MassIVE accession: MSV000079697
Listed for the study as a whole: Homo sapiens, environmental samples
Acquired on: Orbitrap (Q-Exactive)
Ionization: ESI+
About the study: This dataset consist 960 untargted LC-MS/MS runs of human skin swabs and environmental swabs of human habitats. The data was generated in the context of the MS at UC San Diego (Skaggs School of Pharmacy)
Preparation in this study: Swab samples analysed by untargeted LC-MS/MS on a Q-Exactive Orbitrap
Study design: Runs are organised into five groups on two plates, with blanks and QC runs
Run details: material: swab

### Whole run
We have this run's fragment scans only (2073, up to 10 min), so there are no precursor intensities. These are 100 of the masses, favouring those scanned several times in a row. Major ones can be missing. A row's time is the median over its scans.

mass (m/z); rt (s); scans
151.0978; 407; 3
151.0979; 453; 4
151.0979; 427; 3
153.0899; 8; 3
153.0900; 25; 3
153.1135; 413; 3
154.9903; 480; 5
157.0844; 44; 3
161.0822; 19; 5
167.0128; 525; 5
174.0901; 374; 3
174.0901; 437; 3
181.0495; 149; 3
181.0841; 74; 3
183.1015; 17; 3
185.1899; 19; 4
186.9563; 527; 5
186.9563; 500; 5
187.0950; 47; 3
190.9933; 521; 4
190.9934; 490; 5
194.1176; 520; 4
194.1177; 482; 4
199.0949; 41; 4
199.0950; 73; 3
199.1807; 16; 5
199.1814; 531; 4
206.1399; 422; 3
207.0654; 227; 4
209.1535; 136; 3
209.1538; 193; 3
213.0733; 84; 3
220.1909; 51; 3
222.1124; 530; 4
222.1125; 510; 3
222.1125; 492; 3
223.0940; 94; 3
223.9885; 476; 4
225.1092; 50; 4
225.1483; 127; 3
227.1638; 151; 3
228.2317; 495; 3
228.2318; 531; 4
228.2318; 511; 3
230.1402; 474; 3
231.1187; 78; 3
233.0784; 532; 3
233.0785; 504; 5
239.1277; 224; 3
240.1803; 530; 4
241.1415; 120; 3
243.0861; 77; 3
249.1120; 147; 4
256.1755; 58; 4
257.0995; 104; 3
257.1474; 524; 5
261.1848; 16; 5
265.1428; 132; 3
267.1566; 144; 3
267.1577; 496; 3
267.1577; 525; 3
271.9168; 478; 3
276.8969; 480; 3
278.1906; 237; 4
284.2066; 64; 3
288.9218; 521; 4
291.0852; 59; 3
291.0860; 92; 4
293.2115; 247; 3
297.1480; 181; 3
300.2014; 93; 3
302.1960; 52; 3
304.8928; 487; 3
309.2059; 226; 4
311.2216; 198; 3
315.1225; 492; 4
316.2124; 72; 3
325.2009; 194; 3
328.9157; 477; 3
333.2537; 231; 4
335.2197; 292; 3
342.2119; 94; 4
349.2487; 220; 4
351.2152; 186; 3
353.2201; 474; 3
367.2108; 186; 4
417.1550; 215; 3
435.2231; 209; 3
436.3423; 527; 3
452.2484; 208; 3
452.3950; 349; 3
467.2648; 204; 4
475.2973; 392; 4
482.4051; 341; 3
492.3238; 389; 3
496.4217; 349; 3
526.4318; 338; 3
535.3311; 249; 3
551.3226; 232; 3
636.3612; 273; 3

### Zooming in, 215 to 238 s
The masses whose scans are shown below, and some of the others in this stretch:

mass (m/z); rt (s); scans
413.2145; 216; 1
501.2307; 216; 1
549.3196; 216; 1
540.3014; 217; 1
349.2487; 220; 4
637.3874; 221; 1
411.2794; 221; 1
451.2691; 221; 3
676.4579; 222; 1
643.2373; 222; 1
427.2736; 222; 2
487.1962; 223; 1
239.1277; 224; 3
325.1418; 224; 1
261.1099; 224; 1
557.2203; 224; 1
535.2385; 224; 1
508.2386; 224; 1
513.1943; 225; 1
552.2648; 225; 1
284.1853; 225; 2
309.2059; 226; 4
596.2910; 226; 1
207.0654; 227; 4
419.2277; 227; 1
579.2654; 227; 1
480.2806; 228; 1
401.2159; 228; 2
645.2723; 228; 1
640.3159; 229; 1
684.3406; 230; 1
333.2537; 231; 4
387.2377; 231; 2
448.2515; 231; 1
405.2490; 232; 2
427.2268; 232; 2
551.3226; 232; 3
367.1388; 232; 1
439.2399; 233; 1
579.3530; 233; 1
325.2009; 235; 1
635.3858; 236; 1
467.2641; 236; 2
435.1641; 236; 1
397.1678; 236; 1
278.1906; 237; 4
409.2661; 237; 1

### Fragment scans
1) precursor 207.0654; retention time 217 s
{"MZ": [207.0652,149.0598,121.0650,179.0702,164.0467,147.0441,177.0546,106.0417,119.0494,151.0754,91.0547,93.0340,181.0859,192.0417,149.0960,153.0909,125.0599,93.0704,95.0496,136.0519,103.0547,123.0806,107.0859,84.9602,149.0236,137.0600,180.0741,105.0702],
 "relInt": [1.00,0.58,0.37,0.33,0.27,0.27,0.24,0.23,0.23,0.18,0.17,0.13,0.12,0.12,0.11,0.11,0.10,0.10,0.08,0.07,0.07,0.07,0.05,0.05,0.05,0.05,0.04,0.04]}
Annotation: The ion is C11H11O4+.
Peak assignments: 91.0547 C7H7+; 93.0340 C6H5O+; 93.0704 C7H9+; 95.0496 C6H7O+; 103.0547 C8H7+; 105.0702 C8H9+; 106.0417 C7H6O+•; 107.0859 C8H11+ (loss of C3O4); 119.0494 C8H7O+ (loss of C3H4O3); 121.0650 C8H9O+ (loss of C3H2O3); 123.0806 C8H11O+ (loss of C3O3); 125.0599 C7H9O2+ (loss of C4H2O2); 136.0519 C8H8O2+•; 137.0600 C8H9O2+ (loss of C3H2O2); 147.0441 C9H7O2+ (loss of C2H4O2); 149.0236 C8H5O3+ (loss of C3H6O); 149.0598 C9H9O2+ (loss of C2H2O2); 151.0754 C9H11O2+ (loss of C2O2); 164.0467 C9H8O3+•; 177.0546 C10H9O3+ (loss of CH2O); 179.0702 C10H11O3+ (loss of CO); 192.0417 C10H8O4+•; 207.0652 C11H11O4+ precursor

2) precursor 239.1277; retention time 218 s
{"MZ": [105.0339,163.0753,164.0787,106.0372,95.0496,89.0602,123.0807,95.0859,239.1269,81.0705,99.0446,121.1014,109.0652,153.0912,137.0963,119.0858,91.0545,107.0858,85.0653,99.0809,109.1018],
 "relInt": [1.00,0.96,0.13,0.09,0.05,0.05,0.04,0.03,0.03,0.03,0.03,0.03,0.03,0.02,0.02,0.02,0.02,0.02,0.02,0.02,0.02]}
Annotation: Likely formula C13H18O4 ([M+H]+, ion C13H19O4+). Class: Benzene and substituted derivatives.
Peak assignments: 89.0602 C4H9O2+; 95.0496 C6H7O+; 105.0339 C7H5O+; 163.0753 C10H11O2+ (loss of C3H8O2); 239.1269 C13H19O4+ precursor

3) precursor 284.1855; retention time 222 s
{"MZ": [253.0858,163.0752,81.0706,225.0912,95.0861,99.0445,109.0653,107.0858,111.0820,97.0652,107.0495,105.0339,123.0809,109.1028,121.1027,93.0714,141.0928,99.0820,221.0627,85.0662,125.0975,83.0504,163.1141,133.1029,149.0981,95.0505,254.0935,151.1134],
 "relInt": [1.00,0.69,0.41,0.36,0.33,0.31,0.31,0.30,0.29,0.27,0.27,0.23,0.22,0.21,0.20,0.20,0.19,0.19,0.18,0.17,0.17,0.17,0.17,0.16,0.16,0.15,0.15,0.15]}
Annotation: The ion is C15H26NO4+. This scan alone may not settle the call. Much of the strong signal is not assigned to this ion.

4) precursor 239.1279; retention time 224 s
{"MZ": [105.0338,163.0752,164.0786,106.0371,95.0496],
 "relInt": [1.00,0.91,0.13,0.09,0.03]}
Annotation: Likely formula C13H18O4 ([M+H]+, ion C13H19O4+). Class: Benzene and substituted derivatives.
Peak assignments: 105.0338 C7H5O+; 163.0752 C10H11O2+ (loss of C3H8O2)

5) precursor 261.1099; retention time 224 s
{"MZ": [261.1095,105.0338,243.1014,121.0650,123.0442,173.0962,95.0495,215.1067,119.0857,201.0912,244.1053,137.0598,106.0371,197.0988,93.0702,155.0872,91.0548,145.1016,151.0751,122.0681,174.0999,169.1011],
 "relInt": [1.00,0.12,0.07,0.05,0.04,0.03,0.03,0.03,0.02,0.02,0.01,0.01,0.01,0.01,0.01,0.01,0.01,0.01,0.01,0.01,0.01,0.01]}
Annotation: Appears at about the same time as scan 2, and the two masses fit one molecule, C13H18O4, as [M+H]+ there and [M+Na]+ here. That would make the ion C13H18NaO4+.
Peak assignments: 91.0548 C7H7+; 93.0702 C7H9+; 95.0495 C6H7O+; 105.0338 C7H5O+; 119.0857 C9H11+; 121.0650 C8H9O+; 123.0442 C7H7O2+; 137.0598 C8H9O2+; 145.1016 C11H13+; 151.0751 C9H11O2+; 169.1011 C13H13+; 173.0962 C12H13O+; 201.0912 C13H13O2+; 261.1095 C13H18NaO4+ precursor

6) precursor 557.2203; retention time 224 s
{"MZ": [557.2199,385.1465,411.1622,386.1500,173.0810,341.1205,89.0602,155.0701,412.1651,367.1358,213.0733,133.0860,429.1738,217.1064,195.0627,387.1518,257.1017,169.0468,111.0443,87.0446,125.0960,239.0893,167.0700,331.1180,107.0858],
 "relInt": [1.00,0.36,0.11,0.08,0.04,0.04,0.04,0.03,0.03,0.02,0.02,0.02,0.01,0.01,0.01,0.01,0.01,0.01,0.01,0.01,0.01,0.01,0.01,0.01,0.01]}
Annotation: Likely formula C24H38O13 ([M+Na]+, ion C24H38NaO13+). Class: Carboxylic acids and derivatives.
Chance of each structure for C24H38O13 [M+Na]+: O=C(O)CCCCC(=O)OCCOC(=O)CCCCC(=O)OCCOC(=O)CCCCC(=O)OCCO (in silico) 14%; something else 86%
Peak assignments: 89.0602 C4H9O2+; 155.0701 C8H11O3+; 173.0810 C8H13O4+; 213.0733 C8H14NaO5+; 341.1205 C14H22NaO8+; 367.1358 C16H24NaO8+; 385.1465 C16H26NaO9+; 411.1622 C18H28NaO9+; 557.2199 C24H38NaO13+ precursor

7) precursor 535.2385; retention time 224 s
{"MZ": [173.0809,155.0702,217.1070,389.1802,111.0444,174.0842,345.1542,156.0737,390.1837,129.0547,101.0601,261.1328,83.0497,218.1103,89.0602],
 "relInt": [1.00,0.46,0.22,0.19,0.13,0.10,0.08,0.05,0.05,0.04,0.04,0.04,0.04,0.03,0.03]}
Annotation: Elutes with scan 6, and the two masses fit one molecule, C24H38O13, as [M+Na]+ there and [M+H]+ here. The ion is then C24H39O13+.
Chance of each structure for C24H38O13 [M+H]+: O=C(O)CCCCC(=O)OCCOCCOC(=O)CCCCC(=O)OCCOC(=O)CCCCC(=O)O (in silico) 10%; something else 90%
Peak assignments: 111.0444 C6H7O2+; 129.0547 C6H9O3+; 155.0702 C8H11O3+; 173.0809 C8H13O4+; 217.1070 C10H17O5+; 345.1542 C16H25O8+; 389.1802 C18H29O9+

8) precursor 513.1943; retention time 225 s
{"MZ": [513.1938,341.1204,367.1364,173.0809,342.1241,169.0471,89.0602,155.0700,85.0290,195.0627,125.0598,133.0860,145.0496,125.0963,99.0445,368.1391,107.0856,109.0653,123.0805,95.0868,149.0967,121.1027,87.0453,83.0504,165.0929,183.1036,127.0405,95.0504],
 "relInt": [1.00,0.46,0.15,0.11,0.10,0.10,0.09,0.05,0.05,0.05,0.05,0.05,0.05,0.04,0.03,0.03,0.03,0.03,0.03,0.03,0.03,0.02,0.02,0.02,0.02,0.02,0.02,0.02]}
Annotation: Likely formula C22H34O12 ([M+Na]+, ion C22H34NaO12+). Class: Carboxylic acids and derivatives.
Chance of each structure for C22H34O12 [M+Na]+: O=C(O)CCCCC(=O)OCCOC(=O)CCCCC(=O)OCCOC(=O)CCCCC(=O)O (in silico) 13%; something else 87%
Peak assignments: 85.0290 C4H5O2+; 89.0602 C4H9O2+; 99.0445 C5H7O2+; 107.0856 C8H11+; 109.0653 C7H9O+; 123.0805 C8H11O+; 125.0598 C7H9O2+; 125.0963 C8H13O+; 145.0496 C6H9O4+; 149.0967 C10H13O+; 155.0700 C8H11O3+; 169.0471 C6H10NaO4+; 173.0809 C8H13O4+; 195.0627 C8H12NaO4+; 341.1204 C14H22NaO8+; 367.1364 C16H24NaO8+; 513.1938 C22H34NaO12+ precursor

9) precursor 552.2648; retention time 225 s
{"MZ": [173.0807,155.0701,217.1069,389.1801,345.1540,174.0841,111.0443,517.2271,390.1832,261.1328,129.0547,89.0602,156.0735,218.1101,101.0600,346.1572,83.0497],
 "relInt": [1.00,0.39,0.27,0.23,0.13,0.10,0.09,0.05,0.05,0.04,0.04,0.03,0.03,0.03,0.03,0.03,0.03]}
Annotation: Comes out with scan 6, and the two masses fit one molecule, C24H38O13, as [M+Na]+ there and [M+NH4]+ here. The ion is then C24H42NO13+.
Chance of each structure for C24H38O13 [M+NH4]+: O=C(O)CCCCC(=O)OCCOC(=O)CCCCC(=O)OCCOC(=O)CCCCC(=O)OCCO (in silico) 8%; O=C(O)CCCCC(=O)OCCOCCOC(=O)CCCCC(=O)OCCOC(=O)CCCCC(=O)O (in silico) 3%; something else 89%
Peak assignments: 111.0443 C6H7O2+; 155.0701 C8H11O3+; 173.0807 C8H13O4+; 217.1069 C10H17O5+; 261.1328 C12H21O6+; 345.1540 C16H25O8+; 389.1801 C18H29O9+; 517.2271 C24H37O12+ (loss of H2O + NH3)

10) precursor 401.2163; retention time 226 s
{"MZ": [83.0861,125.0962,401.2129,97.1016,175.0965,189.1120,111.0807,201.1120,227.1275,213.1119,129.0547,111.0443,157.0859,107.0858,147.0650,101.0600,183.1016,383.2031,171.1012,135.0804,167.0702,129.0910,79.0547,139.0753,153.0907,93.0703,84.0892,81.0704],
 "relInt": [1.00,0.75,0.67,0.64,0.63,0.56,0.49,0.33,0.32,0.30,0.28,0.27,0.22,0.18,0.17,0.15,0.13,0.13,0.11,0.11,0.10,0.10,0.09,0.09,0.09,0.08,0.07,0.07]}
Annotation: Candidate ion formulas, none certain: C20H33O8+, score 0.89. Top candidate: [M+H]+ of C20H32O8. If C20H33O8+: fragments: 227.1275 C12H19O4+, 213.1119 C11H17O4+, 201.1120 C10H17O4+, 189.1120 C9H17O4+, 183.1016 C10H15O3+, 175.0965 C8H15O4+, 171.1012 C9H15O3+, 167.0702 C9H11O3+, 157.0859 C8H13O3+, 153.0907 C9H13O2+, 147.0650 C6H11O4+, 139.0753 C8H11O2+, 135.0804 C9H11O+, 129.0910 C7H13O2+, 129.0547 C6H9O3+, 125.0962 C8H13O+, 111.0807 C7H11O+, 111.0443 C6H7O2+, 107.0858 C8H11+, 101.0600 C5H9O2+, 97.1016 C7H13+, 93.0703 C7H9+, 83.0861 C6H11+, 81.0704 C6H9+, 79.0547 C6H7+.

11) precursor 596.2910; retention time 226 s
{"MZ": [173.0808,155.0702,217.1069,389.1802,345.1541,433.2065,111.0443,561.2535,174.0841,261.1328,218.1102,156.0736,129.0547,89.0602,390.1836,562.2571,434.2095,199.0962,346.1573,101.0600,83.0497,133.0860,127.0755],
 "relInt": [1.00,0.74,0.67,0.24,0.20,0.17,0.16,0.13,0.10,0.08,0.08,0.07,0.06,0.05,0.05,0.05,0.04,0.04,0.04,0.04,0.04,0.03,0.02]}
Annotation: Likely formula C26H42O14 ([M+NH4]+, ion C26H46NO14+). Class: Carboxylic acids and derivatives.
Chance of each structure for C26H42O14 [M+NH4]+: O=C(O)CCCCC(=O)OCCOCCOC(=O)CCCCC(=O)OCCOCCOC(=O)CCCCC(=O)O (in silico) 19%; something else 81%
Peak assignments: 89.0602 C4H9O2+; 111.0443 C6H7O2+; 129.0547 C6H9O3+; 155.0702 C8H11O3+; 173.0808 C8H13O4+; 217.1069 C10H17O5+; 261.1328 C12H21O6+; 345.1541 C16H25O8+; 389.1802 C18H29O9+; 433.2065 C20H33O10+; 561.2535 C26H41O13+ (loss of H2O + NH3)

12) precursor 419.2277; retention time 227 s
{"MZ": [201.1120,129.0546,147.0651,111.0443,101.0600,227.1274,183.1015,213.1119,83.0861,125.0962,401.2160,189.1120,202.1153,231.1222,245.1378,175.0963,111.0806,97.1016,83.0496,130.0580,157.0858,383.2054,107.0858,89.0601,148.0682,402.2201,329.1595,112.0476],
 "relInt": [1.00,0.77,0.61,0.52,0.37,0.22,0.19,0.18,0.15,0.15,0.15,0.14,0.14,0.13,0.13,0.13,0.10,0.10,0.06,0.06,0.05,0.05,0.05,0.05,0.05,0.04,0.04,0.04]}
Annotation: [M+H]+ of C20H34O9; a weak lead is (AA-BD)2 linear, O=C(O)CCCCC(=O)OCCCCOC(=O)CCCCC(=O)OCCCCO or something close to it.
Chance of each structure for C20H34O9 [M+H]+: (AA-BD)2 linear, O=C(O)CCCCC(=O)OCCCCOC(=O)CCCCC(=O)OCCCCO 30%; something else 70%
Peak assignments: 83.0496 C5H7O+; 83.0861 C6H11+; 89.0601 C4H9O2+; 97.1016 C7H13+; 101.0600 C5H9O2+; 107.0858 C8H11+; 111.0443 C6H7O2+; 111.0806 C7H11O+; 125.0962 C8H13O+; 129.0546 C6H9O3+; 147.0651 C6H11O4+; 157.0858 C8H13O3+; 175.0963 C8H15O4+; 183.1015 C10H15O3+; 189.1120 C9H17O4+; 201.1120 C10H17O4+; 213.1119 C11H17O4+; 227.1274 C12H19O4+; 231.1222 C11H19O5+; 245.1378 C12H21O5+; 383.2054 C20H31O7+ (loss of 2 H2O); 401.2160 C20H33O8+ (loss of H2O)

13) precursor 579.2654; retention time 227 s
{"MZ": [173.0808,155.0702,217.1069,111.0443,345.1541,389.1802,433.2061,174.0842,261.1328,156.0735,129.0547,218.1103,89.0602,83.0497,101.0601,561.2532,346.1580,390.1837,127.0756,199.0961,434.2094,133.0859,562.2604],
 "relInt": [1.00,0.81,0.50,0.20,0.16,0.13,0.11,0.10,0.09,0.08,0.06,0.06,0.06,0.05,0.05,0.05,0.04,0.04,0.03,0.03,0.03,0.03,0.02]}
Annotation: Appears at about the same time as scan 11, and the two masses fit one molecule, C26H42O14, as [M+NH4]+ there and [M+H]+ here. That would make the ion C26H43O14+.
Chance of each structure for C26H42O14 [M+H]+: O=C(O)CCCCC(=O)OCCOCCOC(=O)CCCCC(=O)OCCOCCOC(=O)CCCCC(=O)O (in silico) 18%; something else 82%
Peak assignments: 83.0497 C5H7O+; 89.0602 C4H9O2+; 101.0601 C5H9O2+; 111.0443 C6H7O2+; 129.0547 C6H9O3+; 155.0702 C8H11O3+; 173.0808 C8H13O4+; 217.1069 C10H17O5+; 261.1328 C12H21O6+; 345.1541 C16H25O8+; 389.1802 C18H29O9+; 433.2061 C20H33O10+; 561.2532 C26H41O13+ (loss of H2O)

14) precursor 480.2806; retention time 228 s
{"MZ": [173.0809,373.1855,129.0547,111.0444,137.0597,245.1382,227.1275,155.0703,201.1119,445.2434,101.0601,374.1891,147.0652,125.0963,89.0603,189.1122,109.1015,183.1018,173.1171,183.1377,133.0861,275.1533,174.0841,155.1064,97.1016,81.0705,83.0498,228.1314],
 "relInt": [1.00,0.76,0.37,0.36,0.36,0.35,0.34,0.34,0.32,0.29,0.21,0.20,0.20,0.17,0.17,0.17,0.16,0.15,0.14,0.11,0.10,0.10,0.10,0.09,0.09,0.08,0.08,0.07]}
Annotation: Likely formula C22H38O10 ([M+NH4]+, ion C22H42NO10+).
Peak assignments: 81.0705 C6H9+; 83.0498 C5H7O+; 89.0603 C4H9O2+; 97.1016 C7H13+; 101.0601 C5H9O2+; 109.1015 C8H13+; 111.0444 C6H7O2+; 125.0963 C8H13O+; 129.0547 C6H9O3+; 137.0597 C8H9O2+; 147.0652 C6H11O4+; 155.0703 C8H11O3+; 155.1064 C9H15O2+; 173.0809 C8H13O4+; 173.1171 C9H17O3+; 183.1018 C10H15O3+; 183.1377 C11H19O2+; 189.1122 C9H17O4+; 201.1119 C10H17O4+; 227.1275 C12H19O4+; 245.1382 C12H21O5+; 445.2434 C22H37O9+ (loss of H2O + NH3)

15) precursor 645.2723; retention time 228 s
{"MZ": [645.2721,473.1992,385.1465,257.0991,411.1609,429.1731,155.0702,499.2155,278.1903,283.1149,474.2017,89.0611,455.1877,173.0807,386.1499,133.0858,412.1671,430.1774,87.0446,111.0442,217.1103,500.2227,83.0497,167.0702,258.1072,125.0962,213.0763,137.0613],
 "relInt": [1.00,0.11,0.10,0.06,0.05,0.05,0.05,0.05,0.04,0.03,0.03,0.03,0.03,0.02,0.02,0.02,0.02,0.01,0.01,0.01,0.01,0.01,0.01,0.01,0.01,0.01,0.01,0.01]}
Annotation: Likely formula C28H46O15 ([M+Na]+, ion C28H46NaO15+). This ion alone may not settle the call.
Peak assignments: 83.0497 C5H7O+; 87.0446 C4H7O2+; 111.0442 C6H7O2+; 125.0962 C8H13O+; 155.0702 C8H11O3+; 167.0702 C9H11O3+; 173.0807 C8H13O4+; 213.0763 C10H13O5+; 257.0991 C10H18NaO6+; 283.1149 C12H20NaO6+; 385.1465 C16H26NaO9+; 411.1609 C18H28NaO9+; 429.1731 C18H30NaO10+; 455.1877 C20H32NaO10+; 473.1992 C20H34NaO11+; 499.2155 C22H36NaO11+; 500.2227 C22H37NaO11+•; 645.2721 C28H46NaO15+ precursor

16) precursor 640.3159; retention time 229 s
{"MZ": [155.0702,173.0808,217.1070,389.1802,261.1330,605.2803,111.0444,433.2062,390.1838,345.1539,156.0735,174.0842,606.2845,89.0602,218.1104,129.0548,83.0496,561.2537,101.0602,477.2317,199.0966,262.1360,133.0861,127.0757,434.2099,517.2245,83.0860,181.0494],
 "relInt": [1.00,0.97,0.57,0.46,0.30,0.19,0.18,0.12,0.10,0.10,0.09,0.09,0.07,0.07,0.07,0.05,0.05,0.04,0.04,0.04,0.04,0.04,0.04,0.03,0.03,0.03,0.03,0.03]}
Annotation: Elutes with scan 15, and the two masses fit one molecule, C28H46O15, as [M+Na]+ there and [M+NH4]+ here. That would make the ion C28H50NO15+.
Peak assignments: 83.0496 C5H7O+; 89.0602 C4H9O2+; 101.0602 C5H9O2+; 111.0444 C6H7O2+; 129.0548 C6H9O3+; 155.0702 C8H11O3+; 173.0808 C8H13O4+; 199.0966 C10H15O4+; 217.1070 C10H17O5+; 261.1330 C12H21O6+; 345.1539 C16H25O8+; 389.1802 C18H29O9+; 433.2062 C20H33O10+; 477.2317 C22H37O11+; 561.2537 C26H41O13+; 605.2803 C28H45O14+ (loss of H2O + NH3)

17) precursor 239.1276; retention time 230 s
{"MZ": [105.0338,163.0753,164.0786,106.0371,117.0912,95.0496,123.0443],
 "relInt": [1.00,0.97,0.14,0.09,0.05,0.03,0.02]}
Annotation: Likely formula C13H18O4 ([M+H]+, ion C13H19O4+). Class: Benzene and substituted derivatives.
Peak assignments: 105.0338 C7H5O+; 117.0912 C6H13O2+; 163.0753 C10H11O2+ (loss of C3H8O2)

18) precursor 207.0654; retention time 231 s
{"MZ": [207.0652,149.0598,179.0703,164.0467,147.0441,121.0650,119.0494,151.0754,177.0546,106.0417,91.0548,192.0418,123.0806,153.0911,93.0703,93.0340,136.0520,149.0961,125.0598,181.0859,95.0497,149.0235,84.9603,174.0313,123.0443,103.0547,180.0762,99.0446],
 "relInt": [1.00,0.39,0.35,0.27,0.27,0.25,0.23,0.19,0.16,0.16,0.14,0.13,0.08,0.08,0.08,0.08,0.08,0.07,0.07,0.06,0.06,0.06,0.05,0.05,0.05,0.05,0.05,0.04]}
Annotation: The ion is C11H11O4+.
Peak assignments: 91.0548 C7H7+; 93.0340 C6H5O+; 93.0703 C7H9+; 95.0497 C6H7O+; 99.0446 C5H7O2+; 103.0547 C8H7+; 106.0417 C7H6O+•; 119.0494 C8H7O+ (loss of C3H4O3); 121.0650 C8H9O+ (loss of C3H2O3); 123.0443 C7H7O2+ (loss of C4H4O2); 123.0806 C8H11O+ (loss of C3O3); 125.0598 C7H9O2+ (loss of C4H2O2); 136.0520 C8H8O2+•; 147.0441 C9H7O2+ (loss of C2H4O2); 149.0235 C8H5O3+ (loss of C3H6O); 149.0598 C9H9O2+ (loss of C2H2O2); 151.0754 C9H11O2+ (loss of C2O2); 164.0467 C9H8O3+•; 174.0313 C10H6O3+•; 177.0546 C10H9O3+ (loss of CH2O); 179.0703 C10H11O3+ (loss of CO); 192.0418 C10H8O4+•; 207.0652 C11H11O4+ precursor

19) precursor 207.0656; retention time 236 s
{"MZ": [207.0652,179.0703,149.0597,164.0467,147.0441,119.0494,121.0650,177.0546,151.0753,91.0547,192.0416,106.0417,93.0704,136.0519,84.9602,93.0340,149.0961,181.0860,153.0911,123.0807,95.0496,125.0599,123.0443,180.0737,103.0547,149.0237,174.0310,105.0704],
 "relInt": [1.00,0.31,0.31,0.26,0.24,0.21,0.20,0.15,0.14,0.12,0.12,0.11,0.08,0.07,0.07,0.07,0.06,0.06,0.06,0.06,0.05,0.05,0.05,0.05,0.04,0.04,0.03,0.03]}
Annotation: The ion is C11H11O4+.
Peak assignments: 91.0547 C7H7+; 93.0340 C6H5O+; 93.0704 C7H9+; 95.0496 C6H7O+; 103.0547 C8H7+; 105.0704 C8H9+; 106.0417 C7H6O+•; 119.0494 C8H7O+ (loss of C3H4O3); 121.0650 C8H9O+ (loss of C3H2O3); 123.0443 C7H7O2+ (loss of C4H4O2); 123.0807 C8H11O+ (loss of C3O3); 125.0599 C7H9O2+ (loss of C4H2O2); 136.0519 C8H8O2+•; 147.0441 C9H7O2+ (loss of C2H4O2); 149.0237 C8H5O3+ (loss of C3H6O); 149.0597 C9H9O2+ (loss of C2H2O2); 151.0753 C9H11O2+ (loss of C2O2); 164.0467 C9H8O3+•; 174.0310 C10H6O3+•; 177.0546 C10H9O3+ (loss of CH2O); 179.0703 C10H11O3+ (loss of CO); 192.0416 C10H8O4+•; 207.0652 C11H11O4+ precursor

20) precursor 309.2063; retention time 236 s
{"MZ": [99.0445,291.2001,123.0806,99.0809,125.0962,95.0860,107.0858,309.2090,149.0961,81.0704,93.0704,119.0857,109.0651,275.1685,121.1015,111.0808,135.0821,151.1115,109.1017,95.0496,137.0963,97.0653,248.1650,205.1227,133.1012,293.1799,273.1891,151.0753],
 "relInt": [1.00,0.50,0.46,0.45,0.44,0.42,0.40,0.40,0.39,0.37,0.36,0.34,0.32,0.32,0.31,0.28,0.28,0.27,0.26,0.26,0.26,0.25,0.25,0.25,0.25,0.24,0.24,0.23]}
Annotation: The ion is C18H29O4+.
Peak assignments: 81.0704 C6H9+; 93.0704 C7H9+; 95.0496 C6H7O+; 95.0860 C7H11+; 97.0653 C6H9O+; 99.0445 C5H7O2+; 99.0809 C6H11O+; 107.0858 C8H11+; 109.0651 C7H9O+; 109.1017 C8H13+; 111.0808 C7H11O+; 119.0857 C9H11+; 121.1015 C9H13+; 123.0806 C8H11O+; 125.0962 C8H13O+; 137.0963 C9H13O+; 149.0961 C10H13O+; 151.0753 C9H11O2+; 151.1115 C10H15O+; 205.1227 C13H17O2+; 309.2090 C18H29O4+ precursor

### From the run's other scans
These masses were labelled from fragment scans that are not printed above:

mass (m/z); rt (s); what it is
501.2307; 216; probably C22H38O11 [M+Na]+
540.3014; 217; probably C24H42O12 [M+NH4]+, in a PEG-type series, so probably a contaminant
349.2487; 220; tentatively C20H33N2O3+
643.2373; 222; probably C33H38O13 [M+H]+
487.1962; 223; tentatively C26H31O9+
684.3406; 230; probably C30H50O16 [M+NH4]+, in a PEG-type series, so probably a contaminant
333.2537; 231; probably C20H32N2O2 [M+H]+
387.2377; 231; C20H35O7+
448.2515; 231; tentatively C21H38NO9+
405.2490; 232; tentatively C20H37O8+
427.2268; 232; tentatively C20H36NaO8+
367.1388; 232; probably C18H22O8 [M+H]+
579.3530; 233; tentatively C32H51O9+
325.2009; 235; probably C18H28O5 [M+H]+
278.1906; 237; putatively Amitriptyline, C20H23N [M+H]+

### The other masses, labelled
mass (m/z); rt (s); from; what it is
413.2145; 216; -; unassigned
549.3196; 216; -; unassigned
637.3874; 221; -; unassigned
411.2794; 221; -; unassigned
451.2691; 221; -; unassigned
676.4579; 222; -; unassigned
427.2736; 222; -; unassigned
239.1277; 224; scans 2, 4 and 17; probably C13H18O4 [M+H]+
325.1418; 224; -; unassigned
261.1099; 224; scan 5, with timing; probably [M+Na]+ of the molecule that gives 239.1277 (C13H18O4)
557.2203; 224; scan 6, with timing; probably [M+Na]+ of the molecule that gives 535.2385 (C24H38O13)
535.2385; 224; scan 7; probably C24H38O13 [M+H]+
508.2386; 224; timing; probably [M+NH4]+ of the molecule that gives 513.1943 (C22H34O12)
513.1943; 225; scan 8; probably C22H34O12 [M+Na]+
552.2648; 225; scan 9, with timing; probably [M+NH4]+ of the molecule that gives 535.2385 (C24H38O13)
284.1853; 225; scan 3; probably C15H26NO4+ (the spectrum may be mixed)
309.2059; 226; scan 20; C18H29O4+
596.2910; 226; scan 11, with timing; probably [M+NH4]+ of the molecule that gives 579.2654 (C26H42O14)
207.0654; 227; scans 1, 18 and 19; C11H11O4+
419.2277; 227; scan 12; tentatively (AA-BD)2 linear or an isomer, C20H34O9 [M+H]+, usually a lab contaminant
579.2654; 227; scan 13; probably C26H42O14 [M+H]+
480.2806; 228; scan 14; probably C22H38O10 [M+NH4]+
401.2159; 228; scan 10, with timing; probably [M+H-H2O]+ of the molecule that gives 419.2277 (tentatively (AA-BD)2 linear or an isomer), usually a lab contaminant
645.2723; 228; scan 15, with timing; probably [M+Na]+ of the molecule that gives 640.3159 (C28H46O15), in a PEG-type series, so probably a contaminant
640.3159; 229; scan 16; probably C28H46O15 [M+NH4]+, in a PEG-type series, so probably a contaminant
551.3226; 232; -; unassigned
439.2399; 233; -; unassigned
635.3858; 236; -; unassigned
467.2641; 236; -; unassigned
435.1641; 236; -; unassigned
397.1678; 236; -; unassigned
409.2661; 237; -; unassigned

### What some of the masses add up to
- At 224 s, 2 masses probably come from one molecule, C13H18O4: 239.1277 [M+H]+ and 261.1099 [M+Na]+.
- At 224 s, 3 masses probably come from one molecule, C24H38O13: 535.2385 [M+H]+, 557.2203 [M+Na]+ and 552.2648 [M+NH4]+.
- At 225 s, 2 masses probably come from one molecule, C22H34O12: 513.1943 [M+Na]+ and 508.2386 [M+NH4]+.
- At 227 s, 2 masses probably come from one molecule, tentatively (AA-BD)2 linear or an isomer (C20H34O9), usually a lab contaminant: 419.2277 [M+H]+ and 401.2159 [M+H-H2O]+.
- At 227 s, 2 masses probably come from one molecule, C26H42O14: 579.2654 [M+H]+ and 596.2910 [M+NH4]+.
- At 229 s, 2 masses probably come from one molecule, C28H46O15, in a PEG-type series, so probably a contaminant: 640.3159 [M+NH4]+ and 645.2723 [M+Na]+.